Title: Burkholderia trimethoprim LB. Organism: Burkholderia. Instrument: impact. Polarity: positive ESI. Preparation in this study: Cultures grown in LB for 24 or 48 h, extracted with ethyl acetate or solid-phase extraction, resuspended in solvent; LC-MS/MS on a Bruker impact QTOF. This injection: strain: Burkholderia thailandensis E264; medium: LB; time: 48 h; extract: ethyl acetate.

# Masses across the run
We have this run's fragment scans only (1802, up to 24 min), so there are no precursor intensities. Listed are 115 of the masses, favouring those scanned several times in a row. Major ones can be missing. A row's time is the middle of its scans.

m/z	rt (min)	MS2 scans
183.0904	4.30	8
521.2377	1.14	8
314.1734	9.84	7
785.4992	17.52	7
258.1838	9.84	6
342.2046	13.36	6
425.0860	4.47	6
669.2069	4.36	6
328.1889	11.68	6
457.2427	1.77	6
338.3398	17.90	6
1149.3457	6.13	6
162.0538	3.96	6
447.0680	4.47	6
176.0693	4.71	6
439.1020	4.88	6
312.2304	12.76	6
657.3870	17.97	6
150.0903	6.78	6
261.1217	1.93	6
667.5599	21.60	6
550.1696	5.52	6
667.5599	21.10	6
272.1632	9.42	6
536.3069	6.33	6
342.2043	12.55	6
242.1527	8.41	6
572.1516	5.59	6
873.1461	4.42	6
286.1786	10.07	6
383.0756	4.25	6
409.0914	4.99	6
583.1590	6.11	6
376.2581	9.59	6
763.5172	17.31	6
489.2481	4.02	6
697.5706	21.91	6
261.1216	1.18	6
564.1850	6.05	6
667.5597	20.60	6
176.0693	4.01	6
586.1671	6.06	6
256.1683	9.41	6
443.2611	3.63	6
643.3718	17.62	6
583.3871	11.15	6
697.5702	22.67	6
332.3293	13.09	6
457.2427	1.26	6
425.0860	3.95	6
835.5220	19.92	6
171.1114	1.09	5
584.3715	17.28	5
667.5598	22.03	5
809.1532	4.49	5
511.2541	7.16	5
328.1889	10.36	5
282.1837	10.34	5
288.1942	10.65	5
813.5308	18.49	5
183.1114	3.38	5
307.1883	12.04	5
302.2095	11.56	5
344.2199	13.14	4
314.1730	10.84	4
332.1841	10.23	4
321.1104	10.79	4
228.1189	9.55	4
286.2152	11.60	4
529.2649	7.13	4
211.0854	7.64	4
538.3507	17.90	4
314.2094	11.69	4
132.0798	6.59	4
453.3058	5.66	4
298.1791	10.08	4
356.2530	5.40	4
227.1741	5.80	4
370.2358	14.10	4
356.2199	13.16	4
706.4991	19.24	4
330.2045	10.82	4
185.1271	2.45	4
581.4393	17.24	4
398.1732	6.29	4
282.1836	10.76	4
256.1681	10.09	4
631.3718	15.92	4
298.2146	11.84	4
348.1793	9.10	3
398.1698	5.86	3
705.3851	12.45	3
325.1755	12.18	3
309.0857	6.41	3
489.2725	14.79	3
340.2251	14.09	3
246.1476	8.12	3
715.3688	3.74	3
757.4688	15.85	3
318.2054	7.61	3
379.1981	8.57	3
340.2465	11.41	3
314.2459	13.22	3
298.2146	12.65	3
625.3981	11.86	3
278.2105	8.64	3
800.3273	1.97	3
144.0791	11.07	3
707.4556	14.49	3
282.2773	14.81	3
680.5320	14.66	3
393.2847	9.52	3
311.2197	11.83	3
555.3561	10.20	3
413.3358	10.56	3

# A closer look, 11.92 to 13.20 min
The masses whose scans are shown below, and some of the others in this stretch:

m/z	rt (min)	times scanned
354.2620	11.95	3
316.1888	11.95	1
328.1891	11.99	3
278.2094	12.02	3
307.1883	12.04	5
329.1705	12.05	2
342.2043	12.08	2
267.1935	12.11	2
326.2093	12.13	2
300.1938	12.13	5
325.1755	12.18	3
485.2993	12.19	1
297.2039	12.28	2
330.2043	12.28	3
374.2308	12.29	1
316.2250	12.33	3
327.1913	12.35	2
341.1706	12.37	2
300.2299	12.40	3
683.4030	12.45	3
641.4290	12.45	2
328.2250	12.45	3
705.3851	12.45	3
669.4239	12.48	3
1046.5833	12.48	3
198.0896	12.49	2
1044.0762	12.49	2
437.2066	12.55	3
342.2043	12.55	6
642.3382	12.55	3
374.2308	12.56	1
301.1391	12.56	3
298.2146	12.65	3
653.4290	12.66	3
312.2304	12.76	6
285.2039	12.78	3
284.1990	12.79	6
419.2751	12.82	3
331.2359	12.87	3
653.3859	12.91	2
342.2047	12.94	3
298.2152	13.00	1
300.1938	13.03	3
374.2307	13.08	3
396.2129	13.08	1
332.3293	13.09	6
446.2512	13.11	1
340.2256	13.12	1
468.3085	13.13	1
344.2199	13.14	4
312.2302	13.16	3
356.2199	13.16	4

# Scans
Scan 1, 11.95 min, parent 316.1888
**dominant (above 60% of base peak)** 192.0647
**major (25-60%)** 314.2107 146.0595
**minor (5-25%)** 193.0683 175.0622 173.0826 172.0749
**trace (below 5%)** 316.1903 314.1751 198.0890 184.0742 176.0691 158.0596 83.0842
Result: Ion formula probably C19H26NO3+.
Peak formulas, by exact mass: 146.0595 C9H8NO+; 172.0749 C11H10NO+; 175.0622 C10H9NO2+•; 176.0691 C10H10NO2+; 192.0647 C10H10NO3+; 316.1903 C19H26NO3+ (precursor)
Ranked candidates for C19H25NO3 [M+H]+: N-de(phenylethyl)isohericerin, COc1cc2c(c(O)c1CC=C(C)CCC=C(C)C)CNC2=O 29%; COc1cc2c(c(O)c1CC=C(C)CCC=C(C)C)C(=O)NC2 7%; not listed 64%

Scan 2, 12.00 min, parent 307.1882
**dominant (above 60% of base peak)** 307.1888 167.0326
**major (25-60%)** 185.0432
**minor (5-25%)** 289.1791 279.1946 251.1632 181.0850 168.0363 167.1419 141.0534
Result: Ion formula probably C18H27O4+.
Peak formulas, by exact mass: 141.0534 C7H9O3+; 167.0326 C8H7O4+; 167.1419 C11H19O+; 181.0850 C10H13O3+; 251.1632 C15H23O3+ loss of C3H4O; 279.1946 C17H27O3+ loss of CO; 289.1791 C18H25O3+ loss of H2O; 307.1888 C18H27O4+ (precursor)
Ranked candidates for C18H26O4 [M+H]+: Iso-malleicyprol, CCCCCCCC=C(C)C(=O)c1cc(C2(O)CC2)oc1O 12%; 1-(2-hydroxy-5-propanoylfuran-3-yl)-2-methyldec-2-en-1-one, CCCCCCCC=C(C)C(=O)c1cc(C(=O)CC)oc1O 12%; not listed 76%

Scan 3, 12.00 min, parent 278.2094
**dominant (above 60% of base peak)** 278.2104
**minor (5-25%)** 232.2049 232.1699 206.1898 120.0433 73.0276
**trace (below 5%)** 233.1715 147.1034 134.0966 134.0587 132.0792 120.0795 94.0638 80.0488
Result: C17H28NO2+; most likely C17H27NO2 as [M+H]+. No structure assigned.
Peak formulas, by exact mass: 73.0276 C3H5O2+; 80.0488 C5H6N+; 94.0638 C6H8N+; 120.0433 C7H6NO+; 120.0795 C8H10N+; 132.0792 C9H10N+; 134.0587 C8H8NO+; 134.0966 C9H12N+; 147.1034 C10H13N+•; 206.1898 C14H24N+ loss of C3H4O2; 232.2049 C16H26N+ loss of CH2O2; 278.2104 C17H28NO2+ (precursor)

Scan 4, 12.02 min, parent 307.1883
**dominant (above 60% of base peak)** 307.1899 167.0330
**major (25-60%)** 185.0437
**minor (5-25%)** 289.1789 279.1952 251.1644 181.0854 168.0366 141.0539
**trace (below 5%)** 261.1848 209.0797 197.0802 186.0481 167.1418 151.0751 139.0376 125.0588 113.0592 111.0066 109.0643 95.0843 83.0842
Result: C18H27O4+; most likely C18H26O4 as [M+H]+. No structure assigned.
Peak formulas, by exact mass: 141.0539 C7H9O3+; 167.0330 C8H7O4+; 167.1418 C11H19O+; 181.0854 C10H13O3+; 279.1952 C17H27O3+ loss of CO; 289.1789 C18H25O3+ loss of H2O; 307.1899 C18H27O4+ (precursor)
Ranked candidates for C18H26O4 [M+H]+: 1-(2-hydroxy-5-propanoylfuran-3-yl)-2-methyldec-2-en-1-one, CCCCCCCC=C(C)C(=O)c1cc(C(=O)CC)oc1O 20%; Iso-malleicyprol, CCCCCCCC=C(C)C(=O)c1cc(C2(O)CC2)oc1O 17%; not listed 63%

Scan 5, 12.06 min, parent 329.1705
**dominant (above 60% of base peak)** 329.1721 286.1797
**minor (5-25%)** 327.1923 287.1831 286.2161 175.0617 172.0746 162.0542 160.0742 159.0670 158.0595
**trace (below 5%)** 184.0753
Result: Comes out with scan 4, and the two masses fit one molecule, C18H26O4, as [M+H]+ there and [M+Na]+ here. So this ion is probably C18H26NaO4+.

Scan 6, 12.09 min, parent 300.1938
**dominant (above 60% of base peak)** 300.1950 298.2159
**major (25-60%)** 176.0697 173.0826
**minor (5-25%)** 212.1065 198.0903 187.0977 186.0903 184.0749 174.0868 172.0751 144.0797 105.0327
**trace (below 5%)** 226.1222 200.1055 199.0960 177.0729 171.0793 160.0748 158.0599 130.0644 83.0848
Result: C19H26NO2+; most likely C19H25NO2 as [M+H]+. No structure assigned. Likely class: Quinolines and derivatives.
Peak formulas, by exact mass: 83.0848 C6H11+; 105.0327 C7H5O+; 130.0644 C9H8N+; 144.0797 C10H10N+; 158.0599 C10H8NO+; 172.0751 C11H10NO+; 173.0826 C11H11NO+•; 176.0697 C10H10NO2+; 184.0749 C12H10NO+; 186.0903 C12H12NO+; 198.0903 C13H12NO+; 200.1055 C13H14NO+; 212.1065 C14H14NO+ loss of C5H12O; 300.1950 C19H26NO2+ (precursor)
Ranked candidates for C19H25NO2 [M+H]+: 1-hydroxy-3-methyl-2-[(E)-non-2-enyl]quinolin-4-one, CCCCCCC=CCc1c(C)c(=O)c2ccccc2n1O 48%; not listed 52%

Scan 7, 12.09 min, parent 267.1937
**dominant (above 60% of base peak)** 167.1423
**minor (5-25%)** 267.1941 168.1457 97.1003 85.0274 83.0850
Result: C16H27O3+; most likely C16H26O3 as [M+H]+. No structure assigned.
Peak formulas, by exact mass: 83.0850 C6H11+; 85.0274 C4H5O2+; 97.1003 C7H13+; 167.1423 C11H19O+; 267.1941 C16H27O3+ (precursor)

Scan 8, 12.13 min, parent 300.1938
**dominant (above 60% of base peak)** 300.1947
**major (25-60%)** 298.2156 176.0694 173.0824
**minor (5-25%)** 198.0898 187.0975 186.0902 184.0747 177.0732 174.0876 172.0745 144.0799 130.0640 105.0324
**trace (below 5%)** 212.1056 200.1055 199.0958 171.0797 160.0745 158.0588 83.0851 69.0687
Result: C19H26NO2+; most likely C19H25NO2 as [M+H]+. No structure assigned. Likely class: Quinolines and derivatives.
Peak formulas, by exact mass: 69.0687 C5H9+; 83.0851 C6H11+; 105.0324 C7H5O+; 130.0640 C9H8N+; 144.0799 C10H10N+; 158.0588 C10H8NO+; 160.0745 C10H10NO+; 172.0745 C11H10NO+; 173.0824 C11H11NO+•; 176.0694 C10H10NO2+; 184.0747 C12H10NO+; 186.0902 C12H12NO+; 187.0975 C12H13NO+•; 198.0898 C13H12NO+; 200.1055 C13H14NO+; 212.1056 C14H14NO+ loss of C5H12O; 300.1947 C19H26NO2+ (precursor)
Ranked candidates for C19H25NO2 [M+H]+: 1-hydroxy-3-methyl-2-[(E)-non-2-enyl]quinolin-4-one, CCCCCCC=CCc1c(C)c(=O)c2ccccc2n1O 48%; not listed 52%

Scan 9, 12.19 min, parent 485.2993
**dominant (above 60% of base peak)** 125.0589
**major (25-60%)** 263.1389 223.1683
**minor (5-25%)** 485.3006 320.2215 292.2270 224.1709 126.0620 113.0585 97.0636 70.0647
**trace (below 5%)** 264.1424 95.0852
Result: Low-mass fragments fit 125.0589 C7H9O2+, 70.0647 C4H8N+.

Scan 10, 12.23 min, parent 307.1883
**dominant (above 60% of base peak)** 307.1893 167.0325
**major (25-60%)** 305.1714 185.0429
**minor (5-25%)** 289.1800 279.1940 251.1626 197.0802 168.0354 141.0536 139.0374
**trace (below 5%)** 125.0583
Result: Ion formula probably C18H27O4+.
Peak formulas, by exact mass: 125.0583 C7H9O2+; 139.0374 C7H7O3+; 141.0536 C7H9O3+; 167.0325 C8H7O4+; 197.0802 C10H13O4+; 251.1626 C15H23O3+ loss of C3H4O; 279.1940 C17H27O3+ loss of CO; 307.1893 C18H27O4+ (precursor)
Ranked candidates for C18H26O4 [M+H]+: Iso-malleicyprol, CCCCCCCC=C(C)C(=O)c1cc(C2(O)CC2)oc1O 11%; 1-(2-hydroxy-5-propanoylfuran-3-yl)-2-methyldec-2-en-1-one, CCCCCCCC=C(C)C(=O)c1cc(C(=O)CC)oc1O 11%; not listed 78%

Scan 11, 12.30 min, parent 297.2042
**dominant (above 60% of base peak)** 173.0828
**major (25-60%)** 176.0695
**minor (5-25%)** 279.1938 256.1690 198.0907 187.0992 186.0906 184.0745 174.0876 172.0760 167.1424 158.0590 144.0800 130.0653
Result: Neutral losses: H2O to 279.1938. Low-mass fragments fit 167.1424 C11H19O+, 144.0800 C10H10N+.

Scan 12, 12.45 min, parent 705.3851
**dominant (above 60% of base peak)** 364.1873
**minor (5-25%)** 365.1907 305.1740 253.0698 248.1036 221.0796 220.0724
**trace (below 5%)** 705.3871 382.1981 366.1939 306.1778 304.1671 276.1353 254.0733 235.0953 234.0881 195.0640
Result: C42H54N2NaO6+; most likely C21H27NO3 as [2M+Na]+. No structure assigned. This ion alone may not settle the call.
Peak formulas, by exact mass: 220.0724 C13H11NNaO+; 221.0796 C12H13O4+; 248.1036 C15H15NNaO+; 253.0698 C12H13O6+; 305.1740 C18H25O4+; 705.3871 C42H54N2NaO6+ (precursor)

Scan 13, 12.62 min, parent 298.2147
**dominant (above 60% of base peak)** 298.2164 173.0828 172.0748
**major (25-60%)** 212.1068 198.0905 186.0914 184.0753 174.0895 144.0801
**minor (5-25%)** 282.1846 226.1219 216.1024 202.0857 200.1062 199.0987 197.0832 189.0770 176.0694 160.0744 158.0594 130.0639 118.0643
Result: Candidate ion formulas, none certain: C20H28NO+ 0.84. The first would be C20H27NO as [M+H]+. Under C20H28NO+: fragments: 282.1846 C19H24NO+, 226.1219 C15H16NO+, 212.1068 C14H14NO+, 200.1062 C13H14NO+, 198.0905 C13H12NO+, 184.0753 C12H10NO+, 174.0895 C11H12NO+, 172.0748 C11H10NO+, 160.0744 C10H10NO+, 158.0594 C10H8NO+, 144.0801 C10H10N+, 130.0639 C9H8N+, 118.0643 C8H8N+.

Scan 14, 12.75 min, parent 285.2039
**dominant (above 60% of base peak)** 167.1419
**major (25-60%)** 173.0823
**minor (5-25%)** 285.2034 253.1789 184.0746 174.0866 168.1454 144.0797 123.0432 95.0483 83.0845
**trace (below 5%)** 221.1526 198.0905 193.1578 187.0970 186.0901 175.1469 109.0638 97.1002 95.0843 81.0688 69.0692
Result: Ion formula probably C16H29O4+.
Peak formulas, by exact mass: 83.0845 C6H11+; 95.0483 C6H7O+; 97.1002 C7H13+; 123.0432 C7H7O2+; 167.1419 C11H19O+; 193.1578 C13H21O+ loss of C3H8O3; 253.1789 C15H25O3+ loss of CH4O; 285.2034 C16H29O4+ (precursor)

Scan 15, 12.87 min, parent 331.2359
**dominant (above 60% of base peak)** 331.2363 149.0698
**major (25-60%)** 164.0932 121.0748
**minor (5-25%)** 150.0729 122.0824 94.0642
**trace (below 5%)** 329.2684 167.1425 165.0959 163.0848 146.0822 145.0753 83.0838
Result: Ion formula probably C20H31N2O2+.
Peak formulas, by exact mass: 94.0642 C6H8N+; 121.0748 C7H9N2+; 122.0824 C7H10N2+•; 145.0753 C9H9N2+; 149.0698 C8H9N2O+; 163.0848 C9H11N2O+; 164.0932 C9H12N2O+•; 167.1425 C11H19O+; 331.2363 C20H31N2O2+ (precursor)

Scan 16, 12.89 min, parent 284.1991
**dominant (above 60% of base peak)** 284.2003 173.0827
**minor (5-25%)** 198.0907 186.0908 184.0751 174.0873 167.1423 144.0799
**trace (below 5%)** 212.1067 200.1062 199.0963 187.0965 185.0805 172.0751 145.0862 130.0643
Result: [M+H]+ of C19H25NO; best candidate, uncertain: 3-methyl-2-[(E)-non-2-enyl]-1H-quinolin-4-one, CCCCCCC=CCc1[nH]c2ccccc2c(=O)c1C.
Peak formulas, by exact mass: 144.0799 C10H10N+; 167.1423 C11H19O+; 172.0751 C11H10NO+; 173.0827 C11H11NO+•; 184.0751 C12H10NO+; 186.0908 C12H12NO+ loss of C7H14; 198.0907 C13H12NO+ loss of C6H14; 200.1062 C13H14NO+ loss of C6H12; 212.1067 C14H14NO+ loss of C5H12; 284.2003 C19H26NO+ (precursor)
Ranked candidates for C19H25NO [M+H]+: 3-methyl-2-[(E)-non-2-enyl]-1H-quinolin-4-one, CCCCCCC=CCc1[nH]c2ccccc2c(=O)c1C 62%; 2-methyl-3-[(Z)-non-2-enyl]-1H-quinolin-4-one, CCCCCCC=CCc1c(C)[nH]c2ccccc2c1=O 6%; not listed 32%

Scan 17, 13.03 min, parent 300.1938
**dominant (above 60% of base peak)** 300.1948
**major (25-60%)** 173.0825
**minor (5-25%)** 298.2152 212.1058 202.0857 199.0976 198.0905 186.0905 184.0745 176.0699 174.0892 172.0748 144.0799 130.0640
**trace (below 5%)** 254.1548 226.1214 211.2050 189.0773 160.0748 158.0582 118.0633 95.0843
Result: [M+H]+ of C19H25NO2; best candidate, uncertain: 1-hydroxy-3-methyl-2-[(E)-non-2-enyl]quinolin-4-one, CCCCCCC=CCc1c(C)c(=O)c2ccccc2n1O. Likely class: Quinolines and derivatives.
Peak formulas, by exact mass: 95.0843 C7H11+; 130.0640 C9H8N+; 144.0799 C10H10N+; 160.0748 C10H10NO+; 172.0748 C11H10NO+; 173.0825 C11H11NO+•; 176.0699 C10H10NO2+; 186.0905 C12H12NO+; 198.0905 C13H12NO+; 199.0976 C13H13NO+•; 202.0857 C12H12NO2+ loss of C7H14; 212.1058 C14H14NO+ loss of C5H12O; 226.1214 C15H16NO+ loss of C4H10O; 300.1948 C19H26NO2+ (precursor)
Ranked candidates for C19H25NO2 [M+H]+: 1-hydroxy-3-methyl-2-[(E)-non-2-enyl]quinolin-4-one, CCCCCCC=CCc1c(C)c(=O)c2ccccc2n1O 56%; not listed 44%

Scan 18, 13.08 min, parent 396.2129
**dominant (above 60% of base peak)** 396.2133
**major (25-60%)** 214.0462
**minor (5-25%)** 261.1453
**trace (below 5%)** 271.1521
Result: Ion formula probably C22H31NNaO4+.
Peak formulas, by exact mass: 214.0462 C10H9NNaO3+; 261.1453 C14H22NaO3+; 271.1521 C15H22NNaO2+•; 396.2133 C22H31NNaO4+ (precursor)

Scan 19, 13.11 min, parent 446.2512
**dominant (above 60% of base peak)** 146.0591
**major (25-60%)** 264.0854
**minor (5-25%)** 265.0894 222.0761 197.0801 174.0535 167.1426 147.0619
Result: Candidate ion formulas, none certain: C25H36NO6+ 0.82. Under C25H36NO6+: fragments: 264.0854 C13H14NO5+, 197.0801 C10H13O4+, 174.0535 C10H8NO2+, 167.1426 C11H19O+, 146.0591 C9H8NO+.

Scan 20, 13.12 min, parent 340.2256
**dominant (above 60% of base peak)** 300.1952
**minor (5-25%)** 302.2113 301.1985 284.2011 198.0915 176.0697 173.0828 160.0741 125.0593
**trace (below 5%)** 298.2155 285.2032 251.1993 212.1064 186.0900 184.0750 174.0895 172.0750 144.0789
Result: Candidate ion formulas, none certain: C22H30NO2+ 0.67. The first would be C22H29NO2 as [M+H]+. Under C22H30NO2+: fragments: 300.1952 C19H26NO2+, 298.2155 C20H28NO+, 251.1993 C16H27O2+, 212.1064 C14H14NO+, 186.0900 C12H12NO+, 184.0750 C12H10NO+, 176.0697 C10H10NO2+, 174.0895 C11H12NO+, 172.0750 C11H10NO+, 160.0741 C10H10NO+, 125.0593 C7H9O2+.

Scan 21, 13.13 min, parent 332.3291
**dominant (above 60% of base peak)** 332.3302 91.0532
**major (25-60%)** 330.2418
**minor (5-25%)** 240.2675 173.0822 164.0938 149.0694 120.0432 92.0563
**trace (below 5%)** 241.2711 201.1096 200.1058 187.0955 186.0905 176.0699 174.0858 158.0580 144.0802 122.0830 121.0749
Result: [M]+ of C23H42N; probably Benzyl-dimethyl-tetradecylammonium, CCCCCCCCCCCCCC[N+](C)(C)Cc1ccccc1 or a near isomer. Likely class: Benzene and substituted derivatives.
Peak formulas, by exact mass: 91.0532 C7H7+; 240.2675 C16H34N+ loss of C7H8; 332.3302 C23H42N+ (precursor)

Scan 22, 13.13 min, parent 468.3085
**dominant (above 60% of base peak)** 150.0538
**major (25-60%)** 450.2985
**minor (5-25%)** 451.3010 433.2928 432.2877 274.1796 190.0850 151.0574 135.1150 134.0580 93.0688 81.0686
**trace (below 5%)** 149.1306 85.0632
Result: C29H42NO4+; most likely C29H41NO4 as [M+H]+. No structure assigned. Likely class: Prenol lipids.
Peak formulas, by exact mass: 81.0686 C6H9+; 93.0688 C7H9+; 150.0538 C8H8NO2+; 190.0850 C11H12NO2+; 274.1796 C17H24NO2+; 432.2877 C29H38NO2+ loss of 2 H2O; 450.2985 C29H40NO3+ loss of H2O
Ranked candidates for C29H41NO4 [M+H]+: Xanthomonic acid, CC(=CCCC(C)=CCc1cc(C(=O)O)ccc1N)CCC=C(C)CCC=C(C)CCC(=O)O 48%; not listed 52%

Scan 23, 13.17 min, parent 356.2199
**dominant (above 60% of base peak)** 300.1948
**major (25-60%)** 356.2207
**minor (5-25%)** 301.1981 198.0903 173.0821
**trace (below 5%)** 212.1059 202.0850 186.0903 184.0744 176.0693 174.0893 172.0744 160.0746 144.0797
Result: Ion formula probably C22H30NO3+. Likely class: Quinolines and derivatives.
Peak formulas, by exact mass: 172.0744 C11H10NO+; 176.0693 C10H10NO2+; 198.0903 C13H12NO+; 300.1948 C19H26NO2+ loss of C3H4O; 356.2207 C22H30NO3+ (precursor)

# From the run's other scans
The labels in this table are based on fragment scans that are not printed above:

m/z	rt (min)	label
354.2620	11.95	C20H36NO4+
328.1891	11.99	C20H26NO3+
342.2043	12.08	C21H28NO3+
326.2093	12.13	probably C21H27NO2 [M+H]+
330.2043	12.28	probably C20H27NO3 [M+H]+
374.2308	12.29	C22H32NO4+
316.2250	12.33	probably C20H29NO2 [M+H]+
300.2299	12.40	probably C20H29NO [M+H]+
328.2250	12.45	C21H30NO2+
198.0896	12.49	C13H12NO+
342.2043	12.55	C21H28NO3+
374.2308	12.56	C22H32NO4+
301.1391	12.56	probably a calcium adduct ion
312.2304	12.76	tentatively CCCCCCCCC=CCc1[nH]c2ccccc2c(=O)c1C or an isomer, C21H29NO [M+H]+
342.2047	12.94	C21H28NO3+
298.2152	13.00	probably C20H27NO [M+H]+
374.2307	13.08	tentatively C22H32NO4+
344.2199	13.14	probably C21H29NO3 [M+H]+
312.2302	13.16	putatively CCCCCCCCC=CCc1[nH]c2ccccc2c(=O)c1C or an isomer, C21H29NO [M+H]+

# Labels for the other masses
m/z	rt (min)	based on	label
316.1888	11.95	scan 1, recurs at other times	tentatively C19H26NO3+ (perhaps background, or a peak's tail)
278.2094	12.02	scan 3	probably C17H27NO2 [M+H]+
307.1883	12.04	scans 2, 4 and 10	probably C18H26O4 [M+H]+
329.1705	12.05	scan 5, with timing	probably [M+Na]+ of the molecule that gives 307.1883 (C18H26O4)
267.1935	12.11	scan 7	probably C16H26O3 [M+H]+
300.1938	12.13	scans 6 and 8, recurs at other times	probably C19H25NO2 [M+H]+ (perhaps background, or a peak's tail)
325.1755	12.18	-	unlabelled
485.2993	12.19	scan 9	unlabelled
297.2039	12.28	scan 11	unlabelled
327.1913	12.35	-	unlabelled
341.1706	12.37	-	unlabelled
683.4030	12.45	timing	probably [2M+H]+ of the molecule that gives 705.3851 (C21H27NO3)
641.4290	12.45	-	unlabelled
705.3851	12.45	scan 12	probably C21H27NO3 [2M+Na]+
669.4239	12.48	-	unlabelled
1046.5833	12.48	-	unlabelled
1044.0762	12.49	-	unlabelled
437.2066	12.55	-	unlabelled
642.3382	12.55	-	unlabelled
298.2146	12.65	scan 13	unlabelled
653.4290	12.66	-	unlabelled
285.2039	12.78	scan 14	tentatively C16H29O4+
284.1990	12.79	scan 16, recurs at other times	tentatively 3-methyl-2-[(E)-non-2-enyl]-1H-quinolin-4-one, C19H25NO [M+H]+ (perhaps background, or a peak's tail)
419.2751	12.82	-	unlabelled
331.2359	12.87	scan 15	tentatively C20H31N2O2+
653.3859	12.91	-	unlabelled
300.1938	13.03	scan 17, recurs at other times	tentatively 1-hydroxy-3-methyl-2-[(E)-non-2-enyl]quinolin-4-one, C19H25NO2 [M+H]+ (perhaps background, or a peak's tail)
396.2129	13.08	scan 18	tentatively C22H31NNaO4+
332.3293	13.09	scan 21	likely Benzyl-dimethyl-tetradecylammonium or an isomer, C23H42N [M]+, usually a lab contaminant
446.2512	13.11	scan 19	unlabelled
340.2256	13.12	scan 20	unlabelled
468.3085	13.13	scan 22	probably C29H41NO4 [M+H]+
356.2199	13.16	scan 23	tentatively C22H30NO3+

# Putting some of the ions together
- At 12.04 min, 2 masses probably come from one molecule, C18H26O4: 307.1883 [M+H]+ and 329.1705 [M+Na]+.
- At 12.45 min, 2 masses probably come from one molecule, C21H27NO3: 705.3851 [2M+Na]+ and 683.4030 [2M+H]+.